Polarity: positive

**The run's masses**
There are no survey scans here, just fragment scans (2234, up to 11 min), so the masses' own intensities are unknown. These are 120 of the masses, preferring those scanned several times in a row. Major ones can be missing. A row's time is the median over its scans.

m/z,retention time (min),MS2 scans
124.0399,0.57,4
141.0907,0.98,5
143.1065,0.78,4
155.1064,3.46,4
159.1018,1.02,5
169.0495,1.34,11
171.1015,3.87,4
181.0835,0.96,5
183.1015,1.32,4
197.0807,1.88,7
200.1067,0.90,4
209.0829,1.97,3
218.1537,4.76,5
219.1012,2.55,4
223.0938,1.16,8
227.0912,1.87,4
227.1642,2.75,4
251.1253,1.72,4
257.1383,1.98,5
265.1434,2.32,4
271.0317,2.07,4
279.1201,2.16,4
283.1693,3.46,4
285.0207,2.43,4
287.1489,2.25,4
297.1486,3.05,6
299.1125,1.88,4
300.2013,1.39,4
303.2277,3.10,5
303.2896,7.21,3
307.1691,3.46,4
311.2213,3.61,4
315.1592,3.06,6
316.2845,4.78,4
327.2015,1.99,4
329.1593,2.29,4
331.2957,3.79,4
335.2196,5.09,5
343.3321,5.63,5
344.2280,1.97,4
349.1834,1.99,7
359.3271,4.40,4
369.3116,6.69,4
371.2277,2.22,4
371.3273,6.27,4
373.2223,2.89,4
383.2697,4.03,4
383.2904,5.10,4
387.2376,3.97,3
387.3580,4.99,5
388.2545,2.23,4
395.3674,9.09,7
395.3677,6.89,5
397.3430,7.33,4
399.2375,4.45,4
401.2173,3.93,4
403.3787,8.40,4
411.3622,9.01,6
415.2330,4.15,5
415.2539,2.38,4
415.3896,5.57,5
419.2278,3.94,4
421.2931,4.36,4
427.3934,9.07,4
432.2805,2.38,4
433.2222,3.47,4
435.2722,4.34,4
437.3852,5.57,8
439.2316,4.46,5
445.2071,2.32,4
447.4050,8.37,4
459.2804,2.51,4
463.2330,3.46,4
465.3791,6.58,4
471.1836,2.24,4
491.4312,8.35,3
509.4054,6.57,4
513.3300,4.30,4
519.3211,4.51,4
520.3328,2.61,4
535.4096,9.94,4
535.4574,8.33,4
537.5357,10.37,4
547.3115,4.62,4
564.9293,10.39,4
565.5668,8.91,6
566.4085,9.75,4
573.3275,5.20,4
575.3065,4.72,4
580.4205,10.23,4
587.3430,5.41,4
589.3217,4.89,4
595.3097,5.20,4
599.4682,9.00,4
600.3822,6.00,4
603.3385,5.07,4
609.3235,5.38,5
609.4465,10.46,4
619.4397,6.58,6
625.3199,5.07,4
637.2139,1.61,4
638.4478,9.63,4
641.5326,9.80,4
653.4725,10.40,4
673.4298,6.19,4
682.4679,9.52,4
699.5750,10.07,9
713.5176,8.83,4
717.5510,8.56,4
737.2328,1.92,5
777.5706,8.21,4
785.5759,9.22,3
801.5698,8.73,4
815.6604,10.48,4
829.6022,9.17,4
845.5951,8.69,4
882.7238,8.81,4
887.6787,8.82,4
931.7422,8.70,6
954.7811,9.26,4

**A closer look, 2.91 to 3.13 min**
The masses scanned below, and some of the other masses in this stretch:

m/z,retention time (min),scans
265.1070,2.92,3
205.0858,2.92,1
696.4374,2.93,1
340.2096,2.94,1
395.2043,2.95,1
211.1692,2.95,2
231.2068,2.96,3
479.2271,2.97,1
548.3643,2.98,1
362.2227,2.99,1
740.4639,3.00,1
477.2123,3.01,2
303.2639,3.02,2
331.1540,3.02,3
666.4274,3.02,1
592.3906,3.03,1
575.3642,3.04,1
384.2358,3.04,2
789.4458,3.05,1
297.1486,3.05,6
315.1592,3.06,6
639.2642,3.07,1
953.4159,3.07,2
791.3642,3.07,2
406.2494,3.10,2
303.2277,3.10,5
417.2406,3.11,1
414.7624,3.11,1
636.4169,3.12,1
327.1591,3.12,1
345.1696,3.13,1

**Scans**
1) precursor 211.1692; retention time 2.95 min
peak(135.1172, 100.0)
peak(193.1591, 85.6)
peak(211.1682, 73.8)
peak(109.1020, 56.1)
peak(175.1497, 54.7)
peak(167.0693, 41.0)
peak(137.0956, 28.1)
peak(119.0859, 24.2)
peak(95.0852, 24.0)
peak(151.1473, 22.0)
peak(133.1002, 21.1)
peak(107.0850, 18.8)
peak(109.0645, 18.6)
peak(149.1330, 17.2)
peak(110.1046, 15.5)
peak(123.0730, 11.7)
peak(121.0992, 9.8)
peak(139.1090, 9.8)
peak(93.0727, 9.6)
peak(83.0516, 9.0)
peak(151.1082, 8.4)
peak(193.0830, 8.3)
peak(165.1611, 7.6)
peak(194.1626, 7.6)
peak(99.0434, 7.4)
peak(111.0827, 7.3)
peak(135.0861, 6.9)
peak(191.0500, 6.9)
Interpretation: Likely formula C13H22O2 ([M+H]+, ion C13H23O2+). This scan alone may not settle the call.
Fragment ions: m/z 211.1682 C13H23O2+ precursor; m/z 193.1591 C13H21O+; m/z 151.1473 C11H19+; m/z 149.1330 C11H17+; m/z 137.0956 C9H13O+; m/z 135.1172 C10H15+; m/z 133.1002 C10H13+; m/z 109.1020 C8H13+; m/z 109.0645 C7H9O+; m/z 107.0850 C8H11+; m/z 99.0434 C5H7O2+; m/z 95.0852 C7H11+

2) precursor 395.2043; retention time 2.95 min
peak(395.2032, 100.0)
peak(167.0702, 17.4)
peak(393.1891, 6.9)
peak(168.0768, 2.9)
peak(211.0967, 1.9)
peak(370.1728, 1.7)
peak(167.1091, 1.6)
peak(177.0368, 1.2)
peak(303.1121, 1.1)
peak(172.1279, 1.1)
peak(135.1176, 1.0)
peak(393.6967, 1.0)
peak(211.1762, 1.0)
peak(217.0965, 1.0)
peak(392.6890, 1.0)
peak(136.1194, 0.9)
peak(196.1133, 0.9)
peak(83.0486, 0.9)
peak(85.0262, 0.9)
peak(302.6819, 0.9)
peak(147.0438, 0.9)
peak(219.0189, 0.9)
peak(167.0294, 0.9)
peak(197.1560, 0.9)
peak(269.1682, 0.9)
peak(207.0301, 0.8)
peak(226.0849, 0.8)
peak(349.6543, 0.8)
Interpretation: Likely formula C19H32O7 ([M+Na]+, ion C19H32NaO7+). Another ion of the same compound would help confirm this.
Fragment ions: m/z 395.2032 C19H32NaO7+ precursor; m/z 211.0967 C11H15O4+; m/z 177.0368 C4H10NaO6+; m/z 167.0702 C9H11O3+; m/z 147.0438 C9H7O2+; m/z 135.1176 C10H15+; m/z 85.0262 C2H6NaO2+; m/z 83.0486 C5H7O+

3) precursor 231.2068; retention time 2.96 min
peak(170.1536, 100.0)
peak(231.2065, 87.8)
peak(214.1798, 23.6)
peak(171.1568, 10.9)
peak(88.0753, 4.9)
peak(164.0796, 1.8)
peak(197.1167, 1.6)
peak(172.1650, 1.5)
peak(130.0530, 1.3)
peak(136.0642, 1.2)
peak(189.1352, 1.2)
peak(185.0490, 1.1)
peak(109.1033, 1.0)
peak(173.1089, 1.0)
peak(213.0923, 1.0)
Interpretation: Likely formula C12H26N2O2 ([M+H]+, ion C12H27N2O2+).
Fragment ions: m/z 231.2065 C12H27N2O2+ precursor; m/z 214.1798 C12H24NO2+; m/z 170.1536 C10H20NO+; m/z 88.0753 C4H10NO+
Possible structures for C12H26N2O2 [M+H]+ (probability): N-[2-(2-hydroxyethylamino)ethyl]octanamide, CCCCCCCC(=O)NCCNCCO (15%); none of these (85%)

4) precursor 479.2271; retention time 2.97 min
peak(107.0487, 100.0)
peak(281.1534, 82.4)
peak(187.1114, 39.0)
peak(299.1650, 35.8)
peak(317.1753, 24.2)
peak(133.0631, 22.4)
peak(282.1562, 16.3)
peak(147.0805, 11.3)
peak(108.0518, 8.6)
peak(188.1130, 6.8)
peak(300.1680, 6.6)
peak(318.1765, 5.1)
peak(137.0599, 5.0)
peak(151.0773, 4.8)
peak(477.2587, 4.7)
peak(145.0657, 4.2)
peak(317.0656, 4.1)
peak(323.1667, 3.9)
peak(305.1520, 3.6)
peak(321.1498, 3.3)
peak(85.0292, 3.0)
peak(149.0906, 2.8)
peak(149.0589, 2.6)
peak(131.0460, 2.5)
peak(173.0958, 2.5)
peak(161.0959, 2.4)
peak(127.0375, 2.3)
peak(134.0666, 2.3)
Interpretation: [M+H]+ of C25H34O9; a weak lead is OCC1OC(OC(CCc2ccc(O)cc2)CC(O)CCc2ccc(O)cc2)C(O)C(O)C1O or something close to it. Likely class: Diarylheptanoids.
Fragment ions: m/z 317.1753 C19H25O4+; m/z 299.1650 C19H23O3+; m/z 281.1534 C19H21O2+; m/z 187.1114 C13H15O+; m/z 147.0805 C10H11O+; m/z 137.0599 C8H9O2+; m/z 107.0487 C7H7O+
Possible structures for C25H34O9 [M+H]+ (probability): OCC1OC(OC(CCc2ccc(O)cc2)CC(O)CCc2ccc(O)cc2)C(O)C(O)C1O (32%); OCC1OC(OC(CCc2ccc(O)cc2)C(O)CCCc2ccc(O)cc2)C(O)C(O)C1O (4%); none of these (64%)

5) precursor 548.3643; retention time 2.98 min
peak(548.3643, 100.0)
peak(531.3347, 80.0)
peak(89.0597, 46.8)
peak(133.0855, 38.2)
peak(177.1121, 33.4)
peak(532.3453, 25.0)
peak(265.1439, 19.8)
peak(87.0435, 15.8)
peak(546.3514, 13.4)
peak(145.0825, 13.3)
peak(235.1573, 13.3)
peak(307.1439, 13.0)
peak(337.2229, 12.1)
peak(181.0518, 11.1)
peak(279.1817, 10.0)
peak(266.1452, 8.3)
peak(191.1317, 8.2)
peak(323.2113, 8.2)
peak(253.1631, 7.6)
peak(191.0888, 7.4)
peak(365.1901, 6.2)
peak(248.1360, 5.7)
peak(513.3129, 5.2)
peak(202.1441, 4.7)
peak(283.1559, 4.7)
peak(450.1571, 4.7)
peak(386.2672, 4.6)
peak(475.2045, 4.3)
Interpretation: The ion is C24H54NO12+. Another ion of the same compound would help confirm this.
Fragment ions: m/z 548.3643 C24H54NO12+ precursor; m/z 531.3347 C24H51O12+; m/z 279.1817 C16H25NO3+•; m/z 265.1439 C15H21O4+; m/z 235.1573 C14H21NO2+•; m/z 202.1441 C10H20NO3+; m/z 181.0518 C12H7NO+•; m/z 133.0855 C6H13O3+; m/z 89.0597 C4H9O2+; m/z 87.0435 C4H7O2+

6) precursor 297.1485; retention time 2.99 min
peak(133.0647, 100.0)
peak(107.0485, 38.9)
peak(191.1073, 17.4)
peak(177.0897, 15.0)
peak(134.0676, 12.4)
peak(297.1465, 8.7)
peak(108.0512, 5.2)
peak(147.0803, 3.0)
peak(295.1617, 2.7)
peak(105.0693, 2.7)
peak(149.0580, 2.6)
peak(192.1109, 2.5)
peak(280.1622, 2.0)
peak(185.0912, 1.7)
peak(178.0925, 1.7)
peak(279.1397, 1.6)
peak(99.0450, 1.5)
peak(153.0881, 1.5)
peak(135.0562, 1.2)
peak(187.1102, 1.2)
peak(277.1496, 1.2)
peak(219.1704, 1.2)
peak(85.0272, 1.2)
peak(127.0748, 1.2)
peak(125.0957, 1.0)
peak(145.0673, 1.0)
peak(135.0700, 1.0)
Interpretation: The ion is C19H21O3+. This scan alone may not settle the call.
Fragment ions: m/z 297.1465 C19H21O3+ precursor; m/z 191.1073 C12H15O2+; m/z 133.0647 C9H9O+; m/z 107.0485 C7H7O+

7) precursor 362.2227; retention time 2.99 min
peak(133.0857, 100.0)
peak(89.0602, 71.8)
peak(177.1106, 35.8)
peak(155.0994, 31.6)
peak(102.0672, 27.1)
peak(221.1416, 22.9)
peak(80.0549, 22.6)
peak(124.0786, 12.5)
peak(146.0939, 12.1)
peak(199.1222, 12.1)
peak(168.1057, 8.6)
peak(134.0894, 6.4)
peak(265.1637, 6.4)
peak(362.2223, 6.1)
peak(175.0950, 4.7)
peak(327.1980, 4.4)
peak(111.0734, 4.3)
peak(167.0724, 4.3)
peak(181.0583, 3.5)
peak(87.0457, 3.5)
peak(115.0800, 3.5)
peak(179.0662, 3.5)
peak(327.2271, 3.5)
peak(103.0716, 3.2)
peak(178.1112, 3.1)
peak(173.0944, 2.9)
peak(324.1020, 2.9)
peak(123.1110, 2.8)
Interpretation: Fragments with one fitting formula: 133.0857 C6H13O3+, 89.0602 C4H9O2+. Often a marker: 133.0857 (polyethylene glycol unit), 89.0602 (polyethylene glycol unit); isomers are possible.

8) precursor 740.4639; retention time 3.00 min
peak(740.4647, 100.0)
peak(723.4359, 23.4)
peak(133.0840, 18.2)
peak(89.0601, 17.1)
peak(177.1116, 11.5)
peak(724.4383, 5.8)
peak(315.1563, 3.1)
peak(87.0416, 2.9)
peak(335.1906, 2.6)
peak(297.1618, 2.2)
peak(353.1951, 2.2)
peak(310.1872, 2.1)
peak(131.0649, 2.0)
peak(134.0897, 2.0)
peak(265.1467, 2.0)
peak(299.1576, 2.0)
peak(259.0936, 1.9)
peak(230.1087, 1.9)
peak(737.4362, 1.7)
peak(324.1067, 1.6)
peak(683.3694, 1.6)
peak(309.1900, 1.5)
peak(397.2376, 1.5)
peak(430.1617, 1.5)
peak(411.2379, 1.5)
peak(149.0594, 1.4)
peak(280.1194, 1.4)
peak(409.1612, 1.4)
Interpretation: [M+NH4]+ of C32H66O17; best candidate, uncertain: HO-PEG16-OH, OCCOCCOCCOCCOCCOCCOCCOCCOCCOCCOCCOCCOCCOCCOCCOCCO. Likely class: Organooxygen compounds.
Fragment ions: m/z 740.4647 C32H70NO17+ precursor; m/z 723.4359 C32H67O17+; m/z 397.2376 C25H33O4+; m/z 353.1951 C19H29O6+; m/z 324.1067 C15H18NO7+; m/z 309.1900 C14H29O7+; m/z 149.0594 C9H9O2+; m/z 89.0601 C4H9O2+
Possible structures for C32H66O17 [M+NH4]+ (probability): HO-PEG16-OH, OCCOCCOCCOCCOCCOCCOCCOCCOCCOCCOCCOCCOCCOCCOCCOCCO (62%); none of these (38%)

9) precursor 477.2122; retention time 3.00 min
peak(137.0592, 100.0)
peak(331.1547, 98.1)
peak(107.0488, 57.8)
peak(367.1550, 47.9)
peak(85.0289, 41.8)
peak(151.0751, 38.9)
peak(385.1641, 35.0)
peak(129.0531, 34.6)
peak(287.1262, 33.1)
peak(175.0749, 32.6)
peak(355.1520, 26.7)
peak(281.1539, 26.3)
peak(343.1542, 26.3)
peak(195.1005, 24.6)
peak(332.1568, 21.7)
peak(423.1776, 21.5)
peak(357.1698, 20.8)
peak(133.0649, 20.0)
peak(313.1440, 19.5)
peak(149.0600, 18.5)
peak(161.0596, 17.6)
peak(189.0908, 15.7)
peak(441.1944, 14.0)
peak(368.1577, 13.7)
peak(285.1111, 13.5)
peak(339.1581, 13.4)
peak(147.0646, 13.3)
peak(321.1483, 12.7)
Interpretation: Likely formula C25H32O9 ([M+H]+, ion C25H33O9+).
Fragment ions: m/z 385.1641 C22H25O6+; m/z 367.1550 C22H23O5+; m/z 357.1698 C21H25O5+; m/z 343.1542 C20H23O5+; m/z 339.1581 C21H23O4+; m/z 331.1547 C19H23O5+; m/z 313.1440 C19H21O4+; m/z 287.1262 C17H19O4+; m/z 285.1111 C17H17O4+; m/z 281.1539 C19H21O2+; m/z 195.1005 C11H15O3+; m/z 189.0908 C12H13O2+; m/z 175.0749 C11H11O2+; m/z 161.0596 C10H9O2+; m/z 151.0751 C9H11O2+; m/z 149.0600 C9H9O2+; m/z 147.0646 C6H11O4+; m/z 137.0592 C8H9O2+; m/z 133.0649 C9H9O+; m/z 107.0488 C7H7O+; m/z 85.0289 C4H5O2+

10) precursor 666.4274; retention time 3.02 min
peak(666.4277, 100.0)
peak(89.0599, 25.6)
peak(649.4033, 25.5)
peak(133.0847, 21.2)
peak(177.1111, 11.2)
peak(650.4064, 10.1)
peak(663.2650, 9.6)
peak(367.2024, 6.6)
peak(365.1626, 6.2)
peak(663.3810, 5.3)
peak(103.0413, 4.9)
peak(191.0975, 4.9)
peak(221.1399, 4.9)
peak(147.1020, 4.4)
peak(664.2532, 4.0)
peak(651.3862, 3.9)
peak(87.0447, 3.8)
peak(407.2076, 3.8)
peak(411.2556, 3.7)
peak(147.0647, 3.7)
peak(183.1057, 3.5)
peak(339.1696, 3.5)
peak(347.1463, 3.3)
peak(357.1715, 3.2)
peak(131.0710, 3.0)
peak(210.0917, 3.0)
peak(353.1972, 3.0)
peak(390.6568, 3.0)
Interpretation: Best ion formula, uncertain: C29H64NO15+. This scan alone may not settle the call.

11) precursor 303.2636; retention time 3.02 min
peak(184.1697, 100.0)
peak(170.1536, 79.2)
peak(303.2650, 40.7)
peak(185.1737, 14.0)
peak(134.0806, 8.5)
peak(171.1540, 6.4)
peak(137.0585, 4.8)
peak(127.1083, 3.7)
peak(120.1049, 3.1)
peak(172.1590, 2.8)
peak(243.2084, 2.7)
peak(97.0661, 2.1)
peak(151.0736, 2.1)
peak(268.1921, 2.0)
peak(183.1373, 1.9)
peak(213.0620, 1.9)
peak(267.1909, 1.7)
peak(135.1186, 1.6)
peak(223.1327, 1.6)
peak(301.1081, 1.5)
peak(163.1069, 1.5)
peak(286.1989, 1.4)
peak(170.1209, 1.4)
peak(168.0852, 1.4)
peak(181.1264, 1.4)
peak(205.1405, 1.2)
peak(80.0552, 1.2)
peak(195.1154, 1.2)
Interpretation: Likely formula C16H35N2O3 ([M]+, ion C16H35N2O3+). This scan alone may not settle the call.
Fragment ions: m/z 303.2650 C16H35N2O3+ precursor; m/z 184.1697 C11H22NO+; m/z 170.1536 C10H20NO+; m/z 134.0806 C5H12NO3+
Possible structures for C16H35N2O3 [M]+ (probability): CCCCCCCC(=O)NCCC[N+](C)(C)CC(O)CO (36%); none of these (64%)

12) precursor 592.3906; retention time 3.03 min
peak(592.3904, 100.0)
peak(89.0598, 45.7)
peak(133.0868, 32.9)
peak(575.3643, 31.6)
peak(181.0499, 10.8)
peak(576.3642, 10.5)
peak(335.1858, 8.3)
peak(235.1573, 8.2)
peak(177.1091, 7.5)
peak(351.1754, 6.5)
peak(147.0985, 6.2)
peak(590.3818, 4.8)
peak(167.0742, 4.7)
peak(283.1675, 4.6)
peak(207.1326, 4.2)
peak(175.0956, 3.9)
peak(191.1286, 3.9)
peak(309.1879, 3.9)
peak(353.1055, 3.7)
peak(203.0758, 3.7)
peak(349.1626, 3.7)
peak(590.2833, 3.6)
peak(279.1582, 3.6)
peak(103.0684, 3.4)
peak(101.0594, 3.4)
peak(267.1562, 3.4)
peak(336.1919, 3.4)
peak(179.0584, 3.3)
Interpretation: Best ion formula, uncertain: C26H58NO13+. This scan alone may not settle the call.
Fragment ions: m/z 592.3904 C26H58NO13+ precursor; m/z 575.3643 C26H55O13+; m/z 279.1582 C16H23O4+; m/z 235.1573 C14H21NO2+•; m/z 181.0499 C9H9O4+; m/z 175.0956 C8H15O4+; m/z 101.0594 C5H9O2+; m/z 89.0598 C4H9O2+
Possible structures for C26H54O13 [M+NH4]+ (probability): OCCOCCOCCOCCOCCOCCCCOCCOCCOCCOCCOCCOCCO (32%); none of these (68%)

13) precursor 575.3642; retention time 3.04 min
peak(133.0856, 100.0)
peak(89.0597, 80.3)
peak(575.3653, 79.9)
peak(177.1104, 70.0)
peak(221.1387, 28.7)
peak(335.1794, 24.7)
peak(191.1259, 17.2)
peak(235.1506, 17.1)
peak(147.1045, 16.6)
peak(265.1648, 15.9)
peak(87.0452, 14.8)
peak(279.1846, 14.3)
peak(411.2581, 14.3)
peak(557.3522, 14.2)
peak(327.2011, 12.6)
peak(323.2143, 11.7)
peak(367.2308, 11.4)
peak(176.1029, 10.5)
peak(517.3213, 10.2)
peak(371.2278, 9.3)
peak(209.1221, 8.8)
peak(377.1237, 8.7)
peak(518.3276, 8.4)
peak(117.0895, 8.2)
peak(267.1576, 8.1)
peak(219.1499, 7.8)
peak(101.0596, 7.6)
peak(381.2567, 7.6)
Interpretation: Best ion formula, uncertain: C26H55O13+.
Fragment ions: m/z 575.3653 C26H55O13+ precursor; m/z 557.3522 C26H53O12+; m/z 517.3213 C23H49O12+; m/z 411.2581 C19H39O9+; m/z 371.2278 C16H35O9+; m/z 367.2308 C17H35O8+; m/z 327.2011 C14H31O8+; m/z 265.1648 C12H25O6+; m/z 221.1387 C10H21O5+; m/z 133.0856 C6H13O3+; m/z 101.0596 C5H9O2+; m/z 89.0597 C4H9O2+
Possible structures for C26H54O13 [M+H]+ (probability): OCCOCCOCCOCCOCCOCCCCOCCOCCOCCOCCOCCOCCO (10%); none of these (90%)

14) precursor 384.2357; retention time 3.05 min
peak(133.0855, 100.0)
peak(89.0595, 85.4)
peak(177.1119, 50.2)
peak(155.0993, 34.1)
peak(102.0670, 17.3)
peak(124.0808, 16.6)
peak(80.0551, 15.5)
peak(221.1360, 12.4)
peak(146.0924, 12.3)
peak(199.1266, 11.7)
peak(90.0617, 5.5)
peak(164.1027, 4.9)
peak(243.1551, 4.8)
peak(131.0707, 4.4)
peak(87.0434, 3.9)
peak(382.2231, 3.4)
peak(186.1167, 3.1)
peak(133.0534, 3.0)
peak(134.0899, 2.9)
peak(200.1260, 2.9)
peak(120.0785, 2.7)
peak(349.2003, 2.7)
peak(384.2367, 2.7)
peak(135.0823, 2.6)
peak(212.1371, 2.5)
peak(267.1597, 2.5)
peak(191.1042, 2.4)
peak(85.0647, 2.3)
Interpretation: Fragments with one fitting formula: 146.0924 C5H12N3O2+, 133.0855 C6H13O3+, 89.0595 C4H9O2+. Often a marker: 133.0855 (polyethylene glycol unit), 89.0595 (polyethylene glycol unit); isomers are possible.

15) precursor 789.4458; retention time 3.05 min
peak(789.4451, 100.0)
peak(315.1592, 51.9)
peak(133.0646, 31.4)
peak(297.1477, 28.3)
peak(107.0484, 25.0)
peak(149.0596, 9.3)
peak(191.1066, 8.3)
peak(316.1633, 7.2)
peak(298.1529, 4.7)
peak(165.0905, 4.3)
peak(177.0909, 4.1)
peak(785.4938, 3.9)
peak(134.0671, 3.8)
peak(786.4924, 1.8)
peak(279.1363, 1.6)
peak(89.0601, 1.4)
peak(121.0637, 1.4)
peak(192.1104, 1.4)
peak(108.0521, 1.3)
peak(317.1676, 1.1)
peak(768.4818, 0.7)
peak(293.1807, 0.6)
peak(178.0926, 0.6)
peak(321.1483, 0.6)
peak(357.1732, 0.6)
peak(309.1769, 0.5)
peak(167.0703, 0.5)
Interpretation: [M+Na]+ of C34H70O18; a weak lead is HO-PEG17-OH, OCCOCCOCCOCCOCCOCCOCCOCCOCCOCCOCCOCCOCCOCCOCCOCCOCCO or something close to it. Another ion of the same compound would help confirm this.
Fragment ions: m/z 789.4451 C34H70NaO18+ precursor; m/z 315.1592 C19H23O4+; m/z 297.1477 C19H21O3+; m/z 191.1066 C12H15O2+; m/z 177.0909 C11H13O2+; m/z 165.0905 C10H13O2+; m/z 149.0596 C9H9O2+; m/z 133.0646 C9H9O+; m/z 107.0484 C7H7O+

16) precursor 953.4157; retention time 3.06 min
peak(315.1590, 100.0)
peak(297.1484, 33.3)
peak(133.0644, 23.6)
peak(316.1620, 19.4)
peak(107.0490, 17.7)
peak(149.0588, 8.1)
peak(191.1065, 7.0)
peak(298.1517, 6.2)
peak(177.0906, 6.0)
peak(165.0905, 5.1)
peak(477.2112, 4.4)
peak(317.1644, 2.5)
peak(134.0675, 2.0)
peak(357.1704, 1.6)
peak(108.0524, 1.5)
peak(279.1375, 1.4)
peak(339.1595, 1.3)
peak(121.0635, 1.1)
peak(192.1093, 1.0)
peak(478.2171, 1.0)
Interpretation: The ion is C50H65O18+. Likely class: Diarylheptanoids.
Fragment ions: m/z 477.2112 C25H33O9+; m/z 315.1590 C19H23O4+; m/z 297.1484 C19H21O3+; m/z 191.1065 C12H15O2+; m/z 177.0906 C11H13O2+; m/z 165.0905 C10H13O2+; m/z 149.0588 C9H9O2+; m/z 133.0644 C9H9O+; m/z 107.0490 C7H7O+

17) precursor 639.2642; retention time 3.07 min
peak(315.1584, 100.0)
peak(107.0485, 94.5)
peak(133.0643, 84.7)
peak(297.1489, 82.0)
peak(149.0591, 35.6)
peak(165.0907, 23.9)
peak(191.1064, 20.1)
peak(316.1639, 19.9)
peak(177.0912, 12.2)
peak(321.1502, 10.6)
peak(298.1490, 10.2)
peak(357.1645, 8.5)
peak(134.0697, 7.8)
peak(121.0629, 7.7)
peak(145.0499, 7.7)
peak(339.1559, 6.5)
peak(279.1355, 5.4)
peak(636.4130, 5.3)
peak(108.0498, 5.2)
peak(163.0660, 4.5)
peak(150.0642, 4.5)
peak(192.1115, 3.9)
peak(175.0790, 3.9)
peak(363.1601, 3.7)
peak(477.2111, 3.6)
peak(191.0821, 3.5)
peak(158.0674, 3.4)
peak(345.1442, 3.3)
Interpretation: Likely formula C31H42O14 ([M+H]+, ion C31H43O14+).
Fragment ions: m/z 315.1584 C19H23O4+; m/z 297.1489 C19H21O3+; m/z 191.1064 C12H15O2+; m/z 177.0912 C11H13O2+; m/z 165.0907 C10H13O2+; m/z 149.0591 C9H9O2+; m/z 145.0499 C6H9O4+; m/z 133.0643 C9H9O+; m/z 107.0485 C7H7O+

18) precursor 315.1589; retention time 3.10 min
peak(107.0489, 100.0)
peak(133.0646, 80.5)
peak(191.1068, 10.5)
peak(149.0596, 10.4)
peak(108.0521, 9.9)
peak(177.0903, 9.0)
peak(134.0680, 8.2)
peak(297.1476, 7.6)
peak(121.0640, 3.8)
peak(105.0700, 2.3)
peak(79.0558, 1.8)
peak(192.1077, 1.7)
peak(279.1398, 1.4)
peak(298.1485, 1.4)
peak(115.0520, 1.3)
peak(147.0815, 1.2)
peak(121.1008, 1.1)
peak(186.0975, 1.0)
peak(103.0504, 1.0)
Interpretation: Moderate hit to Platyphyllonol, O=C(CCc1ccc(O)cc1)CC(O)CCc1ccc(O)cc1; C19H22O4 as [M+H]+. The formula is firmer than the structure.
Fragment ions: m/z 133.0646 C9H9O+; m/z 121.0640 C8H9O+; m/z 107.0489 C7H7O+; m/z 105.0700 C8H9+

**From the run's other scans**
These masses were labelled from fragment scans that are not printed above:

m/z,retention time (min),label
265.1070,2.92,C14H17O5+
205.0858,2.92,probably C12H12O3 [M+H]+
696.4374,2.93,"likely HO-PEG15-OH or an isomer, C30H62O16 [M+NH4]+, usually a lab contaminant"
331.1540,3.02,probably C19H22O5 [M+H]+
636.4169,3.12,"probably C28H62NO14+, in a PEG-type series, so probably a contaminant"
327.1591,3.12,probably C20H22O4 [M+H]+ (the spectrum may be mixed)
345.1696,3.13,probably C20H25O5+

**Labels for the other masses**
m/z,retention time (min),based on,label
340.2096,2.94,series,"probably a PEG-type polymer or detergent, in a series with steps of C2H4O"
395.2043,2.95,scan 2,probably C19H32O7 [M+Na]+
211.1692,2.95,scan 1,probably C13H22O2 [M+H]+
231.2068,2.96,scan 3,probably C12H26N2O2 [M+H]+
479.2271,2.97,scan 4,"tentatively OCC1OC(OC(CCc2ccc(O)cc2)CC(O)CCc2ccc(O)cc2)C(O)C(O)C1O or an isomer, C25H34O9 [M+H]+"
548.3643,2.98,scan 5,"probably C24H54NO12+, in a PEG-type series, so probably a contaminant"
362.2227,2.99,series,"probably a PEG-type polymer or detergent, in a series with steps of C2H4O"
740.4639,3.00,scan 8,"tentatively HO-PEG16-OH, C32H66O17 [M+NH4]+, usually a lab contaminant"
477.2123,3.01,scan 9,probably C25H32O9 [M+H]+
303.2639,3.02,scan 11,probably C16H35N2O3 [M]+
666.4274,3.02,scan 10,tentatively C29H64NO15+
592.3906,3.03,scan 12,"tentatively C26H58NO13+, in a PEG-type series, so probably a contaminant"
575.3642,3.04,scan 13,tentatively C26H55O13+
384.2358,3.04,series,"probably a PEG-type polymer or detergent, in a series with steps of C2H4O"
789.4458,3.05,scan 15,"tentatively HO-PEG17-OH or an isomer, C34H70O18 [M+Na]+, usually a lab contaminant"
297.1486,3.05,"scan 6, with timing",probably [M+H-H2O]+ of the molecule that gives 315.1592 (tentatively Platyphyllonol or an isomer)
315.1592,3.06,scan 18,"tentatively Platyphyllonol or an isomer, C19H22O4 [M+H]+"
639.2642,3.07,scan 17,probably C31H42O14 [M+H]+
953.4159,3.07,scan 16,C50H65O18+
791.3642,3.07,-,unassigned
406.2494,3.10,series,"probably a PEG-type polymer or detergent, in a series with steps of C2H4O"
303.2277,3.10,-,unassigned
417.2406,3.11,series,"probably a PEG-type polymer or detergent, in a series with steps of C2H4O"
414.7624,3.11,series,"probably a PEG-type polymer or detergent, in a series with steps of C2H4O"

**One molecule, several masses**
- At 3.06 min, 2 masses probably come from one molecule, tentatively Platyphyllonol or an isomer (C19H22O4): 315.1592 [M+H]+ and 297.1486 [M+H-H2O]+.